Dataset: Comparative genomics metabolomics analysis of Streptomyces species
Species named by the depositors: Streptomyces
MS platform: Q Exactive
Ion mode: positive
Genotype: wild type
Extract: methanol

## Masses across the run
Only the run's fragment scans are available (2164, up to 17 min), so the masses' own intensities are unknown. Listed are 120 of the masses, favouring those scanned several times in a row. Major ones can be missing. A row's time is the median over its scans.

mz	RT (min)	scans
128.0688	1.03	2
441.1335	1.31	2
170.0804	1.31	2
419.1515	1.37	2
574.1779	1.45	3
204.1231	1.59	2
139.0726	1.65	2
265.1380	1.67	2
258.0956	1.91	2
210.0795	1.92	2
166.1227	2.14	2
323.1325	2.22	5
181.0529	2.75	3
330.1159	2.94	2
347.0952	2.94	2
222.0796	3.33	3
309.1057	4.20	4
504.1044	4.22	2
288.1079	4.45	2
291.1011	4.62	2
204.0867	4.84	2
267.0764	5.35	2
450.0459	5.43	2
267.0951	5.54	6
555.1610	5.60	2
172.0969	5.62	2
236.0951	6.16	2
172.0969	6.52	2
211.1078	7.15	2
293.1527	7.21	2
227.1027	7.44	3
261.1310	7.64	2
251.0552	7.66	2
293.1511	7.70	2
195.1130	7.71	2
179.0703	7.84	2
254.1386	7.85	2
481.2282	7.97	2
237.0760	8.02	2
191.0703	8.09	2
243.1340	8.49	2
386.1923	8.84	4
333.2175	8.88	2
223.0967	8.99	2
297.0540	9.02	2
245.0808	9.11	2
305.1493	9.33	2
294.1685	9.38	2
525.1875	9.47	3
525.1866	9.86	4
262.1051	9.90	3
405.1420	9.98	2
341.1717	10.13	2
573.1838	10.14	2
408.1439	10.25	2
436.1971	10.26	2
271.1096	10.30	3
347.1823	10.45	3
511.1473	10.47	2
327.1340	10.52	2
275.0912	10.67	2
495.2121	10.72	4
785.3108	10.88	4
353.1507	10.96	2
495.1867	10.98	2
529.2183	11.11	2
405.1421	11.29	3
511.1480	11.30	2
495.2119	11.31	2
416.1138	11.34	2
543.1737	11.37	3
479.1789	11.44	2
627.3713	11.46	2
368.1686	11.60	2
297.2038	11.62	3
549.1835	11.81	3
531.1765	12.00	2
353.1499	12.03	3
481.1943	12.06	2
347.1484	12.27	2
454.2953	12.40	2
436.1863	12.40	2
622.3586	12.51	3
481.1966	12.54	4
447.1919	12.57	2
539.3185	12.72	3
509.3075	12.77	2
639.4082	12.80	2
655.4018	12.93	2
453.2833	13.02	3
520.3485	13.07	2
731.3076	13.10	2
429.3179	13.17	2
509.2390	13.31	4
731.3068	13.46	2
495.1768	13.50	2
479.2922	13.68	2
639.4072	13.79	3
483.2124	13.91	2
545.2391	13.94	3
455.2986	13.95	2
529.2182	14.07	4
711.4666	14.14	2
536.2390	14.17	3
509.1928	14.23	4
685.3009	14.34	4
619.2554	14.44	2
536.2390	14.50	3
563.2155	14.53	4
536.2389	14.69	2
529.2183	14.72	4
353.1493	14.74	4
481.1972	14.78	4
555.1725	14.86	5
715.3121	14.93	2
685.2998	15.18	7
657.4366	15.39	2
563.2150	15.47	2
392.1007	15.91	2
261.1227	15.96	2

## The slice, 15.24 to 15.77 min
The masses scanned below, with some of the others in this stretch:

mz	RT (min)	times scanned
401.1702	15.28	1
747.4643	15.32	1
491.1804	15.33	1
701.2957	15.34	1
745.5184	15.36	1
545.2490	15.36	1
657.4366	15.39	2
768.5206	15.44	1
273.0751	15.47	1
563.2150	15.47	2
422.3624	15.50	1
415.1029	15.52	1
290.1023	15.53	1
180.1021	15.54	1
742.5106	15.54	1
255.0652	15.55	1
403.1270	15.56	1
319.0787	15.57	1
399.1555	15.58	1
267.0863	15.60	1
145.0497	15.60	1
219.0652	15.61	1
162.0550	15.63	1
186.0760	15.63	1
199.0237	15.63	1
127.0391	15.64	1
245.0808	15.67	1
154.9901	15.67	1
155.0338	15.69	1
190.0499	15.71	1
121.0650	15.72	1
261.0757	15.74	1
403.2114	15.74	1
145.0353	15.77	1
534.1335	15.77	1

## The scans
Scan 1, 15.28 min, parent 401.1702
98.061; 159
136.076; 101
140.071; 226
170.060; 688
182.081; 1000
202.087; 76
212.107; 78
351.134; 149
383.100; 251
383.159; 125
Small ions: 140.071 C7H10NO2+, 136.076 C8H10NO+, 98.061 C5H8NO+. Tentative formulas, best first: C21H25N2O6+ 0.48.

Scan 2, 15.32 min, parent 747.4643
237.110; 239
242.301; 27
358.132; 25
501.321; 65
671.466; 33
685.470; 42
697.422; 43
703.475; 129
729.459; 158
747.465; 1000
Nigericin, COC1CC(CC2CCC(C)C(C(C)C(=O)O)O2)OC2(OC(C)(C3CCC(C)(C4OC(C5OC(O)(CO)C(C)CC5C)CC4C)O3)CC2C)C1C or a close isomer (C40H68O11, [M+Na]+).
Possible structures for C40H68O11 [M+Na]+ (probability):
- Nigericin, COC1CC(CC2CCC(C)C(C(C)C(=O)O)O2)OC2(OC(C)(C3CCC(C)(C4OC(C5OC(O)(CO)C(C)CC5C)CC4C)O3)CC2C)C1C (0.22)
- Abierixin, COC1CC(CC(O)CCC(C)C=C(C)C(=O)O)OC2(OC(C)(C3CCC(C)(C4OC(C5OC(O)(CO)C(C)CC5C)CC4C)O3)CC2C)C1C (0.10)
- COC1CC(CC2CCC(C)C(C(C)C(=O)O)O2)OC2(OC(C)(C3CCC(C)(C4OC(C5OC(O)(O)C(C)(O)CC5C)CC4C)C3)CC2C)C1C (in silico) (0.04)
- none of these (0.64)
Peak assignments:
- 237.110 C11H18NaO4+
- 501.321 C28H46NaO6+
- 729.459 C40H66NaO10+ (H2O lost)
- 747.465 C40H68NaO11+ precursor

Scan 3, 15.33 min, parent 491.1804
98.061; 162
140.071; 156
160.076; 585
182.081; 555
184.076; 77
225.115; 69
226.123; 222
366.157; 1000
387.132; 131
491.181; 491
Likely formula C27H26N2O7 ([M+H]+, ion C27H27N2O7+).
Peak assignments:
- 98.061 C5H8NO+
- 140.071 C7H10NO2+
- 160.076 C10H10NO+
- 182.081 C9H12NO3+
- 184.076 C12H10NO+
- 226.123 C15H16NO+
- 387.132 C20H21NO7+•
- 491.181 C27H27N2O7+ precursor

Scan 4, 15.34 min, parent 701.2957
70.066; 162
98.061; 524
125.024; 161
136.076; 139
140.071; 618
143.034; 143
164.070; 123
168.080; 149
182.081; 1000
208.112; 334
Small ions: 140.071 C7H10NO2+, 136.076 C8H10NO+, 125.024 C6H5O3+, 98.061 C5H8NO+, 70.066 C4H8N+.

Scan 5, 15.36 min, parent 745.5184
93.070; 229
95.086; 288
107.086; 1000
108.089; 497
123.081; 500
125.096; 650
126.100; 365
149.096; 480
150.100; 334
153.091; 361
Small ions: 149.096 C10H13O+, 125.096 C8H13O+, 123.081 C8H11O+, 107.086 C8H11+, 95.086 C7H11+, 93.070 C7H9+. Tentative formulas, best first: C51H69O4+ 0.24.

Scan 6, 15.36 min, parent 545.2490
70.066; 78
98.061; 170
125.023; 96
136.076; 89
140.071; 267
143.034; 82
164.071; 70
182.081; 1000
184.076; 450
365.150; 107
Small ions: 143.034 C6H7O4+, 140.071 C7H10NO2+, 136.076 C8H10NO+, 125.023 C6H5O3+, 98.061 C5H8NO+. Tentative formulas, best first: C28H37N2O9+ 0.30.

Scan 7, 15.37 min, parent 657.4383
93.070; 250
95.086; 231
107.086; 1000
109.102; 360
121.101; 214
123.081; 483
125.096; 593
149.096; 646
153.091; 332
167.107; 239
Tentatively C=CC=CCCC1OC2CCC3(C)OC4C(O)CC5(C)OC(CCC=C(C)C(C)=CC=O)C(C)CC5OC4CC3OC2CCC1(C)O or a related isomer (C39H60O8, [M+H]+).
Possible structures for C39H60O8 [M+H]+ (probability):
- C=CC=CCCC1OC2CCC3(C)OC4C(O)CC5(C)OC(CCC=C(C)C(C)=CC=O)C(C)CC5OC4CC3OC2CCC1(C)O (0.15)
- C=CC=CCCC1CC(C)(O)CC2OC3CC4OC5CC(C)C(CCC=C(C)C(C)=CC=O)OC5(C)CC(O)C4OC3(C)CCC2O1 (0.10)
- none of these (0.75)
Peak assignments:
- 93.070 C7H9+
- 95.086 C7H11+
- 107.086 C8H11+
- 109.102 C8H13+
- 121.101 C9H13+
- 123.081 C8H11O+
- 125.096 C8H13O+
- 149.096 C10H13O+
- 153.091 C9H13O2+
- 167.107 C10H15O2+

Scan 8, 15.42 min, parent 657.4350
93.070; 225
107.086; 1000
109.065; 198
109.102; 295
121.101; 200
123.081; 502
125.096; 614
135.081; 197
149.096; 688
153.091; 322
Tentatively C=CC=CCCC1OC2CCC3(C)OC4C(O)CC5(C)OC(CCC=C(C)C(C)=CC=O)C(C)CC5OC4CC3OC2CCC1(C)O or a related isomer (C39H60O8, [M+H]+).
Possible structures for C39H60O8 [M+H]+ (probability):
- C=CC=CCCC1OC2CCC3(C)OC4C(O)CC5(C)OC(CCC=C(C)C(C)=CC=O)C(C)CC5OC4CC3OC2CCC1(C)O (0.15)
- C=CC=CCCC1CC(C)(O)CC2OC3CC4OC5CC(C)C(CCC=C(C)C(C)=CC=O)OC5(C)CC(O)C4OC3(C)CCC2O1 (0.10)
- none of these (0.75)
Peak assignments:
- 93.070 C7H9+
- 107.086 C8H11+
- 109.065 C7H9O+
- 109.102 C8H13+
- 121.101 C9H13+
- 123.081 C8H11O+
- 125.096 C8H13O+
- 135.081 C9H11O+
- 149.096 C10H13O+
- 153.091 C9H13O2+

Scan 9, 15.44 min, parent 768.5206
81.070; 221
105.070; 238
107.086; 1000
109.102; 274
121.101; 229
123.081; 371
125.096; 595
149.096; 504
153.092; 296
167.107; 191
Small ions: 153.092 C9H13O2+, 149.096 C10H13O+, 125.096 C8H13O+, 123.081 C8H11O+, 121.101 C9H13+, 109.102 C8H13+, 107.086 C8H11+, 105.070 C8H9+, 81.070 C6H9+.

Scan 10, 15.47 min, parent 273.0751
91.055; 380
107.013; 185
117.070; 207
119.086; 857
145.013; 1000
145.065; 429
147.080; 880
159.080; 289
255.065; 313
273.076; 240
The ion is C15H13O5+.
Peak assignments:
- 91.055 C7H7+
- 117.070 C9H9+
- 145.013 C5H5O5+
- 145.065 C10H9O+
- 159.080 C11H11O+
- 255.065 C15H11O4+ (H2O lost)
- 273.076 C15H13O5+ precursor

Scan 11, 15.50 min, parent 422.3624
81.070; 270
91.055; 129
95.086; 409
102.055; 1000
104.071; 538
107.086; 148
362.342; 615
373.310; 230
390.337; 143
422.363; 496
Tentatively the lipid FA 23:2 amide of alanine (C26H47NO3, [M+H]+).
Peak assignments:
- 81.070 C6H9+
- 91.055 C7H7+
- 95.086 C7H11+
- 102.055 C4H8NO2+
- 104.071 C4H10NO2+
- 107.086 C8H11+
- 362.342 C24H44NO+ (C2H4O2 lost)
- 390.337 C25H44NO2+ (CH4O lost)
- 422.363 C26H48NO3+ precursor

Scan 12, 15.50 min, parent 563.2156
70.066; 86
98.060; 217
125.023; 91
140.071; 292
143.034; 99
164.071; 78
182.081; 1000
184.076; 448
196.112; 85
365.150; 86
C27H28FN8O5+ fits the precursor's mass; [M+H]+ of C27H27FN8O5. Structure not assigned.
Peak assignments:
- 70.066 C4H8N+
- 98.060 C5H8NO+
- 125.023 C6H5O3+
- 140.071 C7H10NO2+
- 143.034 C6H7O4+
- 164.071 C9H10NO2+
- 182.081 C9H12NO3+
- 184.076 C12H10NO+
- 196.112 C14H14N+

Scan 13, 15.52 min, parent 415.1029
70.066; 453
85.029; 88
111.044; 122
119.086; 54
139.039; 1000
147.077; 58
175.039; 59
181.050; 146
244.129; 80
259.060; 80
Small ions: 147.077 C5H11N2O3+, 139.039 C7H7O3+, 119.086 C9H11+, 111.044 C6H7O2+, 85.029 C4H5O2+.

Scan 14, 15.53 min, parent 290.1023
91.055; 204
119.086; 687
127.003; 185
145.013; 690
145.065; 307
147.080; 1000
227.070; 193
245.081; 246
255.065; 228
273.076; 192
The ion is C15H16NO5+.
Peak assignments:
- 91.055 C7H7+
- 119.086 C9H11+
- 127.003 C5H3O4+
- 145.013 C5H5O5+
- 145.065 C10H9O+
- 147.080 C10H11O+
- 227.070 C14H11O3+ (CH5NO2 lost)
- 245.081 C14H13O4+ (CH3NO lost)
- 255.065 C15H11O4+ (H2O + NH3 lost)
- 273.076 C15H13O5+ (NH3 lost)

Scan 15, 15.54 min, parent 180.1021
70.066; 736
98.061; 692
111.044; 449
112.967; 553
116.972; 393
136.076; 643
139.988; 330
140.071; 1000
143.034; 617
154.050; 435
Likely formula C10H13NO2 ([M+H]+, ion C10H14NO2+).
Peak assignments:
- 70.066 C4H8N+
- 98.061 C5H8NO+ (C5H6O lost)
- 111.044 C6H7O2+ (C4H7N lost)
- 136.076 C8H10NO+ (C2H4O lost)
- 140.071 C7H10NO2+ (C3H4 lost)

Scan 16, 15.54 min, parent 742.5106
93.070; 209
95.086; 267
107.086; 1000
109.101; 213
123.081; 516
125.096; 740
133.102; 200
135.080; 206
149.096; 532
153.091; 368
Tentatively Nigericin, COC1CC(CC2CCC(C)C(C(C)C(=O)O)O2)OC2(OC(C)(C3CCC(C)(C4OC(C5OC(O)(CO)C(C)CC5C)CC4C)O3)CC2C)C1C or a related isomer (C40H68O11, [M+NH4]+).
Possible structures for C40H68O11 [M+NH4]+ (probability):
- Nigericin, COC1CC(CC2CCC(C)C(C(C)C(=O)O)O2)OC2(OC(C)(C3CCC(C)(C4OC(C5OC(O)(CO)C(C)CC5C)CC4C)O3)CC2C)C1C (0.09)
- Abierixin, COC1CC(CC(O)CCC(C)C=C(C)C(=O)O)OC2(OC(C)(C3CCC(C)(C4OC(C5OC(O)(CO)C(C)CC5C)CC4C)O3)CC2C)C1C (0.07)
- none of these (0.84)
Peak assignments:
- 93.070 C7H9+
- 95.086 C7H11+
- 107.086 C8H11+
- 109.101 C8H13+
- 123.081 C8H11O+
- 125.096 C8H13O+
- 133.102 C10H13+
- 135.080 C9H11O+
- 149.096 C10H13O+
- 153.091 C9H13O2+

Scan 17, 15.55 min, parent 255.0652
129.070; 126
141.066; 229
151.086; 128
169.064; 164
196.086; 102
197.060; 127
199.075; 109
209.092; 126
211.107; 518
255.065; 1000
Neutral losses: C3H2O3 to 169.064. Small ions: 129.070 C10H9+.

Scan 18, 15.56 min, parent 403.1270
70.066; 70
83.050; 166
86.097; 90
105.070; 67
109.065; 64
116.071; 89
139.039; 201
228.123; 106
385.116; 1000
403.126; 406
Small ions: 139.039 C7H7O3+, 116.071 C5H10NO2+, 109.065 C7H9O+, 105.070 C8H9+, 86.097 C5H12N+, 83.050 C5H7O+.

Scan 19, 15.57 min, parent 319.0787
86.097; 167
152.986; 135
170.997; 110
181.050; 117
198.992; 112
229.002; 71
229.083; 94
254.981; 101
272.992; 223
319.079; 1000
Likely calcium adduct ion: CaC7H21NO10+.

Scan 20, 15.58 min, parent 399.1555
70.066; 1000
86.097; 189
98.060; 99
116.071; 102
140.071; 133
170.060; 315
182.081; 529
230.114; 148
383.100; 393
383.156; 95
Small ions: 140.071 C7H10NO2+, 116.071 C5H10NO2+, 98.060 C5H8NO+, 86.097 C5H12N+.

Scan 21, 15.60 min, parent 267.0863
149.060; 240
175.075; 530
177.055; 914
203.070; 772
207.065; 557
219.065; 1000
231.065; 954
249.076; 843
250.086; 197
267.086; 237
The ion is C13H15O6+.
Peak assignments:
- 149.060 C9H9O2+
- 175.075 C11H11O2+ (C2H4O4 lost)
- 177.055 C10H9O3+ (C3H6O3 lost)
- 203.070 C12H11O3+ (CH2O2 + H2O lost)
- 207.065 C11H11O4+ (C2H4O2 lost)
- 219.065 C12H11O4+ (CH4O2 lost)
- 231.065 C13H11O4+ (2 H2O lost)
- 249.076 C13H13O5+ (H2O lost)
- 267.086 C13H15O6+ precursor

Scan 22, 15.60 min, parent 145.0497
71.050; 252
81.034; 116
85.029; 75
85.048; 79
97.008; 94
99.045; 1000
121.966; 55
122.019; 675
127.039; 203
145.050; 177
The ion is C6H9O4+.
Peak assignments:
- 71.050 C4H7O+ (C2H2O3 lost)
- 81.034 C5H5O+ (CH2O2 + H2O lost)
- 85.029 C4H5O2+ (C2H4O2 lost)
- 99.045 C5H7O2+ (CH2O2 lost)
- 127.039 C6H7O3+ (H2O lost)
- 145.050 C6H9O4+ precursor

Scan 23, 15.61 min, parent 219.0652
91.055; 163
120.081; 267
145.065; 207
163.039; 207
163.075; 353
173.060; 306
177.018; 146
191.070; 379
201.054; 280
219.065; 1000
Neutral losses: H2O to 201.054, CO to 191.070, CH2O2 to 173.060, C2H2O3 to 145.065. Small ions: 91.055 C7H7+.

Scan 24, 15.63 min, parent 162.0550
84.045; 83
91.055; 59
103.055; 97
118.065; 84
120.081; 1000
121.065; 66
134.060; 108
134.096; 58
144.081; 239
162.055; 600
The ion is C9H8NO2+. Some main peaks are unassigned, so the spectrum may be mixed.

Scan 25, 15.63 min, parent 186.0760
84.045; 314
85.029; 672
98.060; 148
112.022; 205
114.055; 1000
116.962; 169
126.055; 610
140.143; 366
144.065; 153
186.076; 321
The ion is C8H12NO4+.
Peak assignments:
- 84.045 C4H6NO+
- 85.029 C4H5O2+
- 98.060 C5H8NO+ (C3H4O3 lost)
- 114.055 C5H8NO2+ (C3H4O2 lost)
- 126.055 C6H8NO2+ (C2H4O2 lost)
- 144.065 C6H10NO3+ (C2H2O lost)
- 186.076 C8H12NO4+ precursor

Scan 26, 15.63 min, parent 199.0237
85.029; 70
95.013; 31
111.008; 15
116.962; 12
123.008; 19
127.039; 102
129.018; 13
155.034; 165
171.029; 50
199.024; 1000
The ion is C8H7O6+.
Peak assignments:
- 85.029 C4H5O2+
- 95.013 C5H3O2+
- 111.008 C5H3O3+ (C3H4O3 lost)
- 127.039 C6H7O3+ (C2O3 lost)
- 129.018 C5H5O4+ (C3H2O2 lost)
- 155.034 C7H7O4+ (CO2 lost)
- 171.029 C7H7O5+ (CO lost)
- 199.024 C8H7O6+ precursor

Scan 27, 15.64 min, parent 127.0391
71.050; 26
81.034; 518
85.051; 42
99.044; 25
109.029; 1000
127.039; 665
The ion is C6H7O3+. Possibly formed in the source.
Peak assignments:
- 81.034 C5H5O+ (CH2O2 lost)
- 109.029 C6H5O2+ (H2O lost)
- 127.039 C6H7O3+ precursor

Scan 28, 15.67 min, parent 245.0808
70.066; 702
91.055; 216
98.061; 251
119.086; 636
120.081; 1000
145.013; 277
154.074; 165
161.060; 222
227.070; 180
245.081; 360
Neutral losses: H2O to 227.070. Small ions: 119.086 C9H11+, 98.061 C5H8NO+, 91.055 C7H7+.

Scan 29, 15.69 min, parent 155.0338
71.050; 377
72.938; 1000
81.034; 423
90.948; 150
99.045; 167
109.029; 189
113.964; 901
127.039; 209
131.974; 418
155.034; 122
The ion is C7H7O4+. This scan alone may not settle the call. Some main peaks are unassigned, so the spectrum may be mixed.

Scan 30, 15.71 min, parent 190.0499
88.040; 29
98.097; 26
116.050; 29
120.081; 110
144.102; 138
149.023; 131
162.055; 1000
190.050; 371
Likely formula C10H7NO3 ([M+H]+, ion C10H8NO3+). Class: Quinolines and derivatives.
Peak assignments:
- 149.023 C8H5O3+ (C2H3N lost)
- 162.055 C9H8NO2+ (CO lost)
- 190.050 C10H8NO3+ precursor

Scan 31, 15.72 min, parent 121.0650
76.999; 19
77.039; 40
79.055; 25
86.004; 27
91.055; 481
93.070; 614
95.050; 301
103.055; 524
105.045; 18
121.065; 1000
The ion is C8H9O+.
Peak assignments:
- 77.039 C6H5+ (C2H4O lost)
- 79.055 C6H7+ (C2H2O lost)
- 91.055 C7H7+ (CH2O lost)
- 93.070 C7H9+ (CO lost)
- 95.050 C6H7O+ (C2H2 lost)
- 103.055 C8H7+ (H2O lost)
- 121.065 C8H9O+ precursor

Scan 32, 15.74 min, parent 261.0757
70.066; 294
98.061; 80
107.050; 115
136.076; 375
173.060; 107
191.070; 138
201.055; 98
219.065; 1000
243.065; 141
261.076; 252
Neutral losses: H2O to 243.065, C2H2O to 219.065. Small ions: 107.050 C7H7O+, 98.061 C5H8NO+.

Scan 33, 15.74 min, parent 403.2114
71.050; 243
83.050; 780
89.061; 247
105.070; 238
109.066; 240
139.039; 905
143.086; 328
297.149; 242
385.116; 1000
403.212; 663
The ion is C23H31O6+.
Peak assignments:
- 71.050 C4H7O+
- 83.050 C5H7O+
- 105.070 C8H9+
- 109.066 C7H9O+
- 139.039 C7H7O3+
- 143.086 C11H11+
- 297.149 C19H21O3+
- 403.212 C23H31O6+ precursor

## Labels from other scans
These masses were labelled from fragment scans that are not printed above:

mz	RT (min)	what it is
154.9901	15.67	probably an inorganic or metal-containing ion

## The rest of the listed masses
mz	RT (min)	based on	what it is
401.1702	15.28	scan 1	unknown
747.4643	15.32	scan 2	Nigericin or an isomer, C40H68O11 [M+Na]+
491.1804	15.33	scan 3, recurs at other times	probably C27H26N2O7 [M+H]+ (perhaps background, or a peak's tail)
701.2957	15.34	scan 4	unknown
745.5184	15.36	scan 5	unknown
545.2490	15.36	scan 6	unknown
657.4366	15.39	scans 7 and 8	tentatively C=CC=CCCC1OC2CCC3(C)OC4C(O)CC5(C)OC(CCC=C(C)C(C)=CC=O)C(C)CC5OC4CC3OC2CCC1(C)O or an isomer, C39H60O8 [M+H]+
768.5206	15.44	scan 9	unknown
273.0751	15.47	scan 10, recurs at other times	C15H13O5+ (perhaps background, or a peak's tail)
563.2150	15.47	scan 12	probably C27H27FN8O5 [M+H]+
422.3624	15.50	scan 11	tentatively FA 23:2 amide of alanine, C26H47NO3 [M+H]+
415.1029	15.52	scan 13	unknown
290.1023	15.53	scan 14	C15H16NO5+
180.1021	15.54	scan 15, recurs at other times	probably C10H13NO2 [M+H]+ (perhaps background, or a peak's tail)
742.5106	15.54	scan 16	tentatively Nigericin or an isomer, C40H68O11 [M+NH4]+
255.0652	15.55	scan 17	unknown
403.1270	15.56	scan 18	unknown
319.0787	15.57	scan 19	probably a calcium adduct ion
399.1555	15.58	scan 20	unknown
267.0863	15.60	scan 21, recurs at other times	C13H15O6+ (perhaps background, or a peak's tail)
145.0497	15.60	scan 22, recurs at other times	C6H9O4+ (perhaps background, or a peak's tail)
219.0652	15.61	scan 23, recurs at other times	unknown (perhaps background, or a peak's tail)
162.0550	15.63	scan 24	probably C9H8NO2+ (the spectrum may be mixed)
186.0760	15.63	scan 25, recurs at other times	C8H12NO4+ (perhaps background, or a peak's tail)
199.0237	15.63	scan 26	C8H7O6+
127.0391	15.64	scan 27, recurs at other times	C6H7O3+ (perhaps background, or a peak's tail)
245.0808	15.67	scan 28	unknown
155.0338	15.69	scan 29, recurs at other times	probably C7H7O4+ (the spectrum may be mixed) (perhaps background, or a peak's tail)
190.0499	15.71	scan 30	probably C10H7NO3 [M+H]+
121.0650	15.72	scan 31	C8H9O+
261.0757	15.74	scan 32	unknown
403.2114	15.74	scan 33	C23H31O6+
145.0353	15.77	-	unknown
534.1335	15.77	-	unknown